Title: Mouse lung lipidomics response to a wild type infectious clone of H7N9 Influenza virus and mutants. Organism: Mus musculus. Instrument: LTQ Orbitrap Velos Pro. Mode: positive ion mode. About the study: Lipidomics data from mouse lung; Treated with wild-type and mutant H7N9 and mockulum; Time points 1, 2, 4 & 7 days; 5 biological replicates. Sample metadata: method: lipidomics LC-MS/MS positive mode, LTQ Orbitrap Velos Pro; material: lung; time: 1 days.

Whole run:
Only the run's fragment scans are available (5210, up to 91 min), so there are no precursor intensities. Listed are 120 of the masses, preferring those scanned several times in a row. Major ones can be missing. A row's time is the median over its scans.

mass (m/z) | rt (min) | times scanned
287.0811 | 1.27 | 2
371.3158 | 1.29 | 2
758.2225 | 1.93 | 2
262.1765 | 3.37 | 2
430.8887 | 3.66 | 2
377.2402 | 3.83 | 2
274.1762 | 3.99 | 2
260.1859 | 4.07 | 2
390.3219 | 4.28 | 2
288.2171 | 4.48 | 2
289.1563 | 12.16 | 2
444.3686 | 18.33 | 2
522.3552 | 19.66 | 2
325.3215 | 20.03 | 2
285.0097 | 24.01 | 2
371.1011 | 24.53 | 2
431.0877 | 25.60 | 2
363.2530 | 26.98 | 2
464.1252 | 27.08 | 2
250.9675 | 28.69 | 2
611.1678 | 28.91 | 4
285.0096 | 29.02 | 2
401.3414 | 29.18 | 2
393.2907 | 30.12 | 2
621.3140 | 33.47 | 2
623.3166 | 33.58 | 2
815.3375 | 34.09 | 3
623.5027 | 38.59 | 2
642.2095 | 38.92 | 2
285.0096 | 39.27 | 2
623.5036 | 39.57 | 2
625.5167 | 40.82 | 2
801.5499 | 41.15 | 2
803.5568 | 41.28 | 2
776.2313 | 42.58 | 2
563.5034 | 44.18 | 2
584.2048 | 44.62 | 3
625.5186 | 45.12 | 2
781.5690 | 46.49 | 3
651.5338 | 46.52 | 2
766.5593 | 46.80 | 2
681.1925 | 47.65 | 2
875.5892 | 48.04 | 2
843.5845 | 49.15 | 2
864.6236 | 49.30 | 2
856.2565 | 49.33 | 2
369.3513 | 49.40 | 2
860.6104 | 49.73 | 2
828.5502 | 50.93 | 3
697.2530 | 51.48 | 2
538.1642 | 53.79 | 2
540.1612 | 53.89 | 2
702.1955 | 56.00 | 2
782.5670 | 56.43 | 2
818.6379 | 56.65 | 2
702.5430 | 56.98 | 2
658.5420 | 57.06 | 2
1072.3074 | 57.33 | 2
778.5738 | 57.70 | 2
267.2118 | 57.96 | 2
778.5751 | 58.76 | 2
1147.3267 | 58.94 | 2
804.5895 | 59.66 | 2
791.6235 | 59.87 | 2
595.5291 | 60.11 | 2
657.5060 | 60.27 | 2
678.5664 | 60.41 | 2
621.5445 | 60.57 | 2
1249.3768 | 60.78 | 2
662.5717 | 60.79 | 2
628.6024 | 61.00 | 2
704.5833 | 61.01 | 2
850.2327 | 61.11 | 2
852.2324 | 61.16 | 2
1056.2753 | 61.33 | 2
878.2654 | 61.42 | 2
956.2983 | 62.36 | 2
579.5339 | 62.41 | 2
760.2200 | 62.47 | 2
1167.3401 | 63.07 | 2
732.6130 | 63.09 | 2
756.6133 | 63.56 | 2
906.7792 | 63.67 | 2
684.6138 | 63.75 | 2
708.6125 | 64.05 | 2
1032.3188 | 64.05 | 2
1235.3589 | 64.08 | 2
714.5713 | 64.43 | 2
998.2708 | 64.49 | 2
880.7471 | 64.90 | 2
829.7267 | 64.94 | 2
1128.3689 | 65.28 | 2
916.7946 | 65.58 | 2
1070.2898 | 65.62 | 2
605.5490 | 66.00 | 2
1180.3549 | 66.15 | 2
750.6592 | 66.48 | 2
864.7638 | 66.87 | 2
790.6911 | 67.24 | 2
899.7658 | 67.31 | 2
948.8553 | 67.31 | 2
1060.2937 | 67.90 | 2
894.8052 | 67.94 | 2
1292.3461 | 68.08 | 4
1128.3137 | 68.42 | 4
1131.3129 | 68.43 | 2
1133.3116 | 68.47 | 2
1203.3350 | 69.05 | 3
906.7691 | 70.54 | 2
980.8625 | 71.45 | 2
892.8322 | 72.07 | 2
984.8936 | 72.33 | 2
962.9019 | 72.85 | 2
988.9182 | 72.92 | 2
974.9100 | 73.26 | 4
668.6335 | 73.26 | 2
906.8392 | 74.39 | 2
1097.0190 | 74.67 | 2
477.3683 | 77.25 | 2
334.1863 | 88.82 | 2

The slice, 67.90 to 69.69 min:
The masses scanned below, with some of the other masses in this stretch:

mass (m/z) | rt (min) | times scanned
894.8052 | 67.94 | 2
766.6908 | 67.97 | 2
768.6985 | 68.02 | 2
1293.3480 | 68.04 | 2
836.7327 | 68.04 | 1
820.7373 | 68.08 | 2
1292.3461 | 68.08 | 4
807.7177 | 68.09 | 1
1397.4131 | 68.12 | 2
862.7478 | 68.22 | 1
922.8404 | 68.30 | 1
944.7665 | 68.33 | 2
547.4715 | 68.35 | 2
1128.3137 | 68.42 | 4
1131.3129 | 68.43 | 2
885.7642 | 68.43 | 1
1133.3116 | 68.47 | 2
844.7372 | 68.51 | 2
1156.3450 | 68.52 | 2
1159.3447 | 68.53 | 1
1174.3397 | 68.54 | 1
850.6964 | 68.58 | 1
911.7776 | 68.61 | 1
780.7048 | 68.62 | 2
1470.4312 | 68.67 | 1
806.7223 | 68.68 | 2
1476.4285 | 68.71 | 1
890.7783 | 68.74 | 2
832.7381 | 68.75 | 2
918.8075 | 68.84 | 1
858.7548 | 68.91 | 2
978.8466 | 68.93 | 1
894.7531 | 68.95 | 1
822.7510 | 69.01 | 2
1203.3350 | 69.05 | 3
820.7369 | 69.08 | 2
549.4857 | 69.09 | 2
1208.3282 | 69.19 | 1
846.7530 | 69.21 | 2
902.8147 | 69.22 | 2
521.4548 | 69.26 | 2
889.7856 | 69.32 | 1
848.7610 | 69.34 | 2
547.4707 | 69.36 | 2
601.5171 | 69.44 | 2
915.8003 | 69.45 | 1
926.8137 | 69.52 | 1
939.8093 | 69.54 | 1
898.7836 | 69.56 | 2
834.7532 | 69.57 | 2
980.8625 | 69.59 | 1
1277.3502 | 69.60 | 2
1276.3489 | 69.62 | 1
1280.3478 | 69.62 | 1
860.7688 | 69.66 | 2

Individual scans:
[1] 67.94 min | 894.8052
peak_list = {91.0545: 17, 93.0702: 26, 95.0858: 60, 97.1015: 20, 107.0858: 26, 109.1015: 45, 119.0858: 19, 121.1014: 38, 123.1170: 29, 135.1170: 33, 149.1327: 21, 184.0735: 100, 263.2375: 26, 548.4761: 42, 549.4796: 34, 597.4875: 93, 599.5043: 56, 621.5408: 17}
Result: Small ions: 149.1327 C11H17+, 135.1170 C10H15+, 123.1170 C9H15+, 121.1014 C9H13+, 119.0858 C9H11+, 109.1015 C8H13+, 107.0858 C8H11+, 97.1015 C7H13+, 95.0858 C7H11+, 93.0702 C7H9+, 91.0545 C7H7+. Often a marker: 91.0545 (benzyl or tropylium); isomers are possible.

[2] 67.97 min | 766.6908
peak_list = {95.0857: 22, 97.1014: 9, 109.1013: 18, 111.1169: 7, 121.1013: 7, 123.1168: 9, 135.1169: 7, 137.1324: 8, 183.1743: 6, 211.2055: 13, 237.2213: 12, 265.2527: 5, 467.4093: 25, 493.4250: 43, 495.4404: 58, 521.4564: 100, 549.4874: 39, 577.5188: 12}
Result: Lipid: TG 44:1 (C47H88O6, [M+NH4]+).
Peak assignments:
- 95.0857 C7H11+
- 97.1014 C7H13+
- 109.1013 C8H13+
- 111.1169 C8H15+
- 121.1013 C9H13+
- 123.1168 C9H15+
- 135.1169 C10H15+
- 137.1324 C10H17+
- 183.1743 C12H23O+
- 211.2055 C14H27O+
- 237.2213 C16H29O+
- 265.2527 C18H33O+
- 467.4093 C29H55O4+
- 493.4250 C31H57O4+
- 495.4404 C31H59O4+
- 521.4564 C33H61O4+
- 549.4874 C35H65O4+
- 577.5188 C37H69O4+

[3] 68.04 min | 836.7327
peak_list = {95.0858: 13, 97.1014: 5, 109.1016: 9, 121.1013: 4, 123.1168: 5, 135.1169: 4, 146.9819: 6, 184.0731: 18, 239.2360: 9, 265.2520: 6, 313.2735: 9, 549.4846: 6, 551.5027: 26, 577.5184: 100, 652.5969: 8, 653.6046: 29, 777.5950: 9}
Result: Tentative composition C51H98NO7+.
Peak assignments:
- 95.0858 C7H11+
- 97.1014 C7H13+
- 109.1016 C8H13+
- 121.1013 C9H13+
- 123.1168 C9H15+
- 135.1169 C10H15+
- 239.2360 C16H31O+
- 265.2520 C18H33O+
- 313.2735 C19H37O3+
- 551.5027 C35H67O4+
- 577.5184 C37H69O4+

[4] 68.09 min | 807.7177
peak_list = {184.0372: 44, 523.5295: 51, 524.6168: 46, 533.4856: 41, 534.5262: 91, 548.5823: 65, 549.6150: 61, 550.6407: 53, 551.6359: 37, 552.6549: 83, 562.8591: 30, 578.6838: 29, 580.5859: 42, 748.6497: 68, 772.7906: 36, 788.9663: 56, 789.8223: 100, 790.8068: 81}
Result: Tentative composition C49H95N2O6+. This ion alone may not settle the call.

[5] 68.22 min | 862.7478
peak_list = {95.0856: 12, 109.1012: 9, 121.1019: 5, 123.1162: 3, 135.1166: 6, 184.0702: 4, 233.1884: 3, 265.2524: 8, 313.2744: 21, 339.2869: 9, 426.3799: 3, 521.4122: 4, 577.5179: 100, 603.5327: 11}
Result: Tentative composition C53H100NO7+.
Peak assignments:
- 95.0856 C7H11+
- 109.1012 C8H13+
- 121.1019 C9H13+
- 135.1166 C10H15+
- 265.2524 C18H33O+
- 313.2744 C19H37O3+
- 577.5179 C37H69O4+
- 603.5327 C39H71O4+

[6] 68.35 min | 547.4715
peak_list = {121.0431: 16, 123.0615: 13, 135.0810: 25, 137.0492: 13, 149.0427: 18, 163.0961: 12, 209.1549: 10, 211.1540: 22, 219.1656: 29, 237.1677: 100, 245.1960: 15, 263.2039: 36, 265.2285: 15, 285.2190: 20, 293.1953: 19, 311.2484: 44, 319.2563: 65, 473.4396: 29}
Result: Composition C35H63O4+; not identified further. This scan alone may not settle the call. Some main peaks are unassigned, so the spectrum may be mixed.

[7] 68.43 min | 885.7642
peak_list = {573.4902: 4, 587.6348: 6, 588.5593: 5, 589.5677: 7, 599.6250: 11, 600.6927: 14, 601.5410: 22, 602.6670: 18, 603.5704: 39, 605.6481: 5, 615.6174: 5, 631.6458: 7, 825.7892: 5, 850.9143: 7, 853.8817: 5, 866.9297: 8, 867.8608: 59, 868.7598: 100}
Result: Composition C55H101N2O6+; not identified further. This ion alone may not settle the call. Estimated probability 0.97.
Peak assignments:
- 573.4902 C37H65O4+
- 589.5677 C38H73N2O2+
- 599.6250 C41H79N2+
- 601.5410 C36H73O6+
- 615.6174 C41H79N2O+
- 868.7598 C55H100N2O5+•

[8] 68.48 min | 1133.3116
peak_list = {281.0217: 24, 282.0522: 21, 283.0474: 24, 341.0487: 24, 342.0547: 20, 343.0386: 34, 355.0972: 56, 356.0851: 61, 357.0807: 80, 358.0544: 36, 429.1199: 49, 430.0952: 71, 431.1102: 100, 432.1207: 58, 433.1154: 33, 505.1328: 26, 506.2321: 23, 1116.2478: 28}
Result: Likely siloxane background ion. This scan alone may not settle the call. Estimated probability 0.93.

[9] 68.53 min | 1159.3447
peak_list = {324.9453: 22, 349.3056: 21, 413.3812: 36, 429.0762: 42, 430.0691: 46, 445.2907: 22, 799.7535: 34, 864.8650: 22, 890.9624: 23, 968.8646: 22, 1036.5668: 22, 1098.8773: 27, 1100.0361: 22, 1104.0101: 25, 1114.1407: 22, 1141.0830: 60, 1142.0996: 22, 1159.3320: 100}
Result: Tentative composition C52H64NaO28+. Some main peaks are unassigned, so the spectrum may be mixed.

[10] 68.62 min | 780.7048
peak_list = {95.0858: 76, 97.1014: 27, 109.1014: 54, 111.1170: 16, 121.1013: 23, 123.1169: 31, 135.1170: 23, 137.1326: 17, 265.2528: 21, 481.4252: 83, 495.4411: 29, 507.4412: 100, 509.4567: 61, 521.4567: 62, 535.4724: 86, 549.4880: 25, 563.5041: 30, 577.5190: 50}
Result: [M+NH4]+ of TG 45:1, C48H90O6 (rule-based lipid annotation).
Peak assignments:
- 95.0858 C7H11+
- 97.1014 C7H13+
- 109.1014 C8H13+
- 111.1170 C8H15+
- 121.1013 C9H13+
- 123.1169 C9H15+
- 135.1170 C10H15+
- 137.1326 C10H17+
- 265.2528 C18H33O+
- 481.4252 C30H57O4+
- 495.4411 C31H59O4+
- 507.4412 C32H59O4+
- 509.4567 C32H61O4+
- 521.4567 C33H61O4+
- 535.4724 C34H63O4+
- 549.4880 C35H65O4+
- 563.5041 C36H67O4+
- 577.5190 C37H69O4+

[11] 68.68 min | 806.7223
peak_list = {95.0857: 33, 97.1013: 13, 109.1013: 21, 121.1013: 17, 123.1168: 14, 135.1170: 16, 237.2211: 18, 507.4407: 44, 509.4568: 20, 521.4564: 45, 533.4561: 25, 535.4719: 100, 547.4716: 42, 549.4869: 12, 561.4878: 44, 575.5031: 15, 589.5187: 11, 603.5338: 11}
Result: Lipid: TG 47:2 (C50H92O6, [M+NH4]+).
Peak assignments:
- 95.0857 C7H11+
- 97.1013 C7H13+
- 109.1013 C8H13+
- 121.1013 C9H13+
- 123.1168 C9H15+
- 135.1170 C10H15+
- 237.2211 C16H29O+
- 507.4407 C32H59O4+
- 509.4568 C32H61O4+
- 521.4564 C33H61O4+
- 533.4561 C34H61O4+
- 535.4719 C34H63O4+
- 547.4716 C35H63O4+
- 549.4869 C35H65O4+
- 561.4878 C36H65O4+
- 575.5031 C37H67O4+
- 589.5187 C38H69O4+
- 603.5338 C39H71O4+

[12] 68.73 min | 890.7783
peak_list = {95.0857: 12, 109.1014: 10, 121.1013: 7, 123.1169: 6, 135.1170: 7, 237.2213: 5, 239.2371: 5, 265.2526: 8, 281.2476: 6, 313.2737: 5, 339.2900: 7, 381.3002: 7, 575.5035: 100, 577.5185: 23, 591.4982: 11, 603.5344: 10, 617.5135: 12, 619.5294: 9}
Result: Tentative composition C55H104NO7+.
Peak assignments:
- 95.0857 C7H11+
- 109.1014 C8H13+
- 121.1013 C9H13+
- 123.1169 C9H15+
- 135.1170 C10H15+
- 237.2213 C16H29O+
- 239.2371 C16H31O+
- 265.2526 C18H33O+
- 281.2476 C18H33O2+
- 313.2737 C19H37O3+
- 339.2900 C21H39O3+
- 381.3002 C23H41O4+
- 575.5035 C37H67O4+
- 577.5185 C37H69O4+
- 591.4982 C37H67O5+
- 603.5344 C39H71O4+
- 617.5135 C39H69O5+
- 619.5294 C39H71O5+

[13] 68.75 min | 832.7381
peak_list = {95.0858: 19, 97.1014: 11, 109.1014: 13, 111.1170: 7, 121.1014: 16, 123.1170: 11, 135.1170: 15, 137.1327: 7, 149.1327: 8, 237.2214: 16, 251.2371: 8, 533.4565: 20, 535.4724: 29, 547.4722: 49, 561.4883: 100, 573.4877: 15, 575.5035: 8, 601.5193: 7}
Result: Level 3: TG 49:3 | C52H94O6 | [M+NH4]+.
Peak assignments:
- 95.0858 C7H11+
- 97.1014 C7H13+
- 109.1014 C8H13+
- 111.1170 C8H15+
- 121.1014 C9H13+
- 123.1170 C9H15+
- 135.1170 C10H15+
- 137.1327 C10H17+
- 149.1327 C11H17+
- 237.2214 C16H29O+
- 251.2371 C17H31O+
- 533.4565 C34H61O4+
- 535.4724 C34H63O4+
- 547.4722 C35H63O4+
- 561.4883 C36H65O4+
- 573.4877 C37H65O4+
- 575.5035 C37H67O4+
- 601.5193 C39H69O4+

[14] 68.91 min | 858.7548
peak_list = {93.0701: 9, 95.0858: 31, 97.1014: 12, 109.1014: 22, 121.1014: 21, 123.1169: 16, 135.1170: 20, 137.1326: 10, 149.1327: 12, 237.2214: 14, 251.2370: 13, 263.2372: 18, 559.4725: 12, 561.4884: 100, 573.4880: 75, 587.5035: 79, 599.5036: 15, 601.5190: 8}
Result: Lipid: TG 51:4 (C54H96O6, [M+NH4]+).
Peak assignments:
- 93.0701 C7H9+
- 95.0858 C7H11+
- 97.1014 C7H13+
- 109.1014 C8H13+
- 121.1014 C9H13+
- 123.1169 C9H15+
- 135.1170 C10H15+
- 137.1326 C10H17+
- 149.1327 C11H17+
- 237.2214 C16H29O+
- 251.2370 C17H31O+
- 263.2372 C18H31O+
- 559.4725 C36H63O4+
- 561.4884 C36H65O4+
- 573.4880 C37H65O4+
- 587.5035 C38H67O4+
- 599.5036 C39H67O4+
- 601.5190 C39H69O4+

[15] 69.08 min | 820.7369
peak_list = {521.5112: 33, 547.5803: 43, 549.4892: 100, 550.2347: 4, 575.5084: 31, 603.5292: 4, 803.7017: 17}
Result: C51H98NO6+; most likely C51H94O6 as [M+NH4]+. No structure assigned. Estimated probability 0.90. Class: Glycerolipids.
Peak assignments:
- 547.5803 C38H75O+
- 549.4892 C35H65O4+

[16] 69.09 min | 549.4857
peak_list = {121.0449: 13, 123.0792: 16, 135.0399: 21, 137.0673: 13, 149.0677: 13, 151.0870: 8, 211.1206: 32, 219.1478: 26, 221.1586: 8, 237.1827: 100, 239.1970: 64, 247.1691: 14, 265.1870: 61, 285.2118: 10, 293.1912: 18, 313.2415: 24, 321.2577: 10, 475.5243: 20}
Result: Composition C35H65O4+; not identified further. This scan alone may not settle the call.

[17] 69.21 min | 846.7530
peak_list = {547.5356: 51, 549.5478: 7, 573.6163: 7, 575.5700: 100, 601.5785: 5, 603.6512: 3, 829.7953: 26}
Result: Composition C53H100NO6+; not identified further. This scan alone may not settle the call. Some main peaks are unassigned, so the spectrum may be mixed.

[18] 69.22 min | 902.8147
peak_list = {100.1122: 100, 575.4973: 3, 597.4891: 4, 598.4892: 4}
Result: Tentative composition C57H108NO6+. Estimated probability 0.78.

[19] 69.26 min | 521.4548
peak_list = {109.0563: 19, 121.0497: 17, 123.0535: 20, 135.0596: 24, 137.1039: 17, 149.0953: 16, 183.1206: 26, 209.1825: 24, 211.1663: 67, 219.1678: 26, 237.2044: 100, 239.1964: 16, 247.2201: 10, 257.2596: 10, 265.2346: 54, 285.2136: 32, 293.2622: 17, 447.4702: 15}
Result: Composition C33H61O4+; not identified further. This scan alone may not settle the call.

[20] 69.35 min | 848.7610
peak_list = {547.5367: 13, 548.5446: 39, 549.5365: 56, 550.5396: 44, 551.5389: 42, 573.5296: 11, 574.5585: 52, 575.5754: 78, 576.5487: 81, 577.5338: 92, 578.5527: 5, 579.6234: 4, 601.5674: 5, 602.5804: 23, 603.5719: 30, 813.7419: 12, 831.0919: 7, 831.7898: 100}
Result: Composition C53H100NO6+; not identified further. The selected precursor is its M+2 isotope peak.

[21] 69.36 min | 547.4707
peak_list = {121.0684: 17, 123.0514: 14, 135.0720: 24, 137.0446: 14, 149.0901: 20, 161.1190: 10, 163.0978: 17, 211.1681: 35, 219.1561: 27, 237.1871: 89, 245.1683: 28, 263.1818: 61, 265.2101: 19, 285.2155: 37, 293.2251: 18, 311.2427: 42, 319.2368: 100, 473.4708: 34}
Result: Composition C35H63O4+; not identified further. This scan alone may not settle the call.

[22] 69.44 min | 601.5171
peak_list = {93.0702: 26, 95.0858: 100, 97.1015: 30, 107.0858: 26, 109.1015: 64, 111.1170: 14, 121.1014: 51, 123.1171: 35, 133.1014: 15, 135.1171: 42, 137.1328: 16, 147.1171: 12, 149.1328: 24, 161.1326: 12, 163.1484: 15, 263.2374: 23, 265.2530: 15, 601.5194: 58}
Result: C39H69O4+; most likely C39H70O5 as [M+H-H2O]+. No structure assigned. Estimated probability 0.85.
Peak assignments:
- 93.0702 C7H9+
- 95.0858 C7H11+
- 97.1015 C7H13+
- 107.0858 C8H11+
- 109.1015 C8H13+
- 111.1170 C8H15+
- 121.1014 C9H13+
- 123.1171 C9H15+
- 133.1014 C10H13+
- 135.1171 C10H15+
- 137.1328 C10H17+
- 147.1171 C11H15+
- 149.1328 C11H17+
- 161.1326 C12H17+
- 163.1484 C12H19+
- 263.2374 C18H31O+
- 265.2530 C18H33O+
- 601.5194 precursor

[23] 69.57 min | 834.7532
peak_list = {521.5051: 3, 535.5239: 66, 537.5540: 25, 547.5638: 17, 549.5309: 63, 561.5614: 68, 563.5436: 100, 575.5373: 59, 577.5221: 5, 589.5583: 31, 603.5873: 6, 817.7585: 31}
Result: Tentative composition C52H100NO6+.

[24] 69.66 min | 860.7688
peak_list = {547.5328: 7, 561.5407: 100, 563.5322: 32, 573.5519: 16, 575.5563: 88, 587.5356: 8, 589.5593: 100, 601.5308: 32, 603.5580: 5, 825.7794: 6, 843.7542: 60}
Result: Composition C54H102NO6+; not identified further. This scan alone may not settle the call.

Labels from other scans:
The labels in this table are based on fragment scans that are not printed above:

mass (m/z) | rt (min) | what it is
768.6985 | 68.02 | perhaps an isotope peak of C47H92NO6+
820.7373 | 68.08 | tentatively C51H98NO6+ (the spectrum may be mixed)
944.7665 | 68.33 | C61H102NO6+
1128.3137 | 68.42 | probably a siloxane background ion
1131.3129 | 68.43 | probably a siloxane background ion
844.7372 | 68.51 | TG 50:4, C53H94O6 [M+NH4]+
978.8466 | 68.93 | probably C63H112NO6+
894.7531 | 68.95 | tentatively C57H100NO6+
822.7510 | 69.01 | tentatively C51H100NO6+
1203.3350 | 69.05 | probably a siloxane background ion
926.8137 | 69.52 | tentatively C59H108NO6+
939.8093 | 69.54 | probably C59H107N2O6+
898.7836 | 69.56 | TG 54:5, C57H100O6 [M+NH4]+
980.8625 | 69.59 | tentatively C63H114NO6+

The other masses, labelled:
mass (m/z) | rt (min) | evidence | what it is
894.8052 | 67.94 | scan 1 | unknown
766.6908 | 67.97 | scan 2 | TG 44:1, C47H88O6 [M+NH4]+
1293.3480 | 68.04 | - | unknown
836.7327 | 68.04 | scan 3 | tentatively C51H98NO7+
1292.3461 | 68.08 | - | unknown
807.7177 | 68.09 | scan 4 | tentatively C49H95N2O6+
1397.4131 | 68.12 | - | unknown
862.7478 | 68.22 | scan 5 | tentatively C53H100NO7+
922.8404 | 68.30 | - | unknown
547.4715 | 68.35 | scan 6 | probably C35H63O4+ (the spectrum may be mixed)
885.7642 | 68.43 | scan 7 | probably C55H101N2O6+
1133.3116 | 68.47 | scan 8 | probably a siloxane background ion
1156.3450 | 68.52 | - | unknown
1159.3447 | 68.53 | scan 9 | tentatively C52H64NaO28+ (the spectrum may be mixed)
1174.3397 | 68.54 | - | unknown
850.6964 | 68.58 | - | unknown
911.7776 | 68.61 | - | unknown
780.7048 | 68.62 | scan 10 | TG 45:1, C48H90O6 [M+NH4]+
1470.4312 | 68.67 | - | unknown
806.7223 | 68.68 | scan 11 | TG 47:2, C50H92O6 [M+NH4]+
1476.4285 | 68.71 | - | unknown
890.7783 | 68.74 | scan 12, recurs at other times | tentatively C55H104NO7+ (perhaps background, or a peak's tail)
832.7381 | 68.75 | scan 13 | TG 49:3, C52H94O6 [M+NH4]+
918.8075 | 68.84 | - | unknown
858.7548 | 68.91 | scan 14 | TG 51:4, C54H96O6 [M+NH4]+
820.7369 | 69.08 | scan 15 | probably C51H94O6 [M+NH4]+
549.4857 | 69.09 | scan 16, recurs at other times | probably C35H65O4+ (perhaps background, or a peak's tail)
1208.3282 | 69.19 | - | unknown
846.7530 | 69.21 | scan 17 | probably C53H100NO6+ (the spectrum may be mixed)
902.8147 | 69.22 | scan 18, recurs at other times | tentatively C57H108NO6+ (perhaps background, or a peak's tail)
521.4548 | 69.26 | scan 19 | probably C33H61O4+
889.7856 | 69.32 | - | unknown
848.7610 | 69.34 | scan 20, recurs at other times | perhaps an isotope peak of C53H100NO6+ (perhaps background, or a peak's tail)
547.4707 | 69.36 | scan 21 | probably C35H63O4+
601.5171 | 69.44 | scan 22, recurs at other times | probably C39H70O5 [M+H-H2O]+ (perhaps background, or a peak's tail)
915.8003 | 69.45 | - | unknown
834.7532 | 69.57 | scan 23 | tentatively C52H100NO6+
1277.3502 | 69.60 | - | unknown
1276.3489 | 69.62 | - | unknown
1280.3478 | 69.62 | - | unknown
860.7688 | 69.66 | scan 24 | probably C54H102NO6+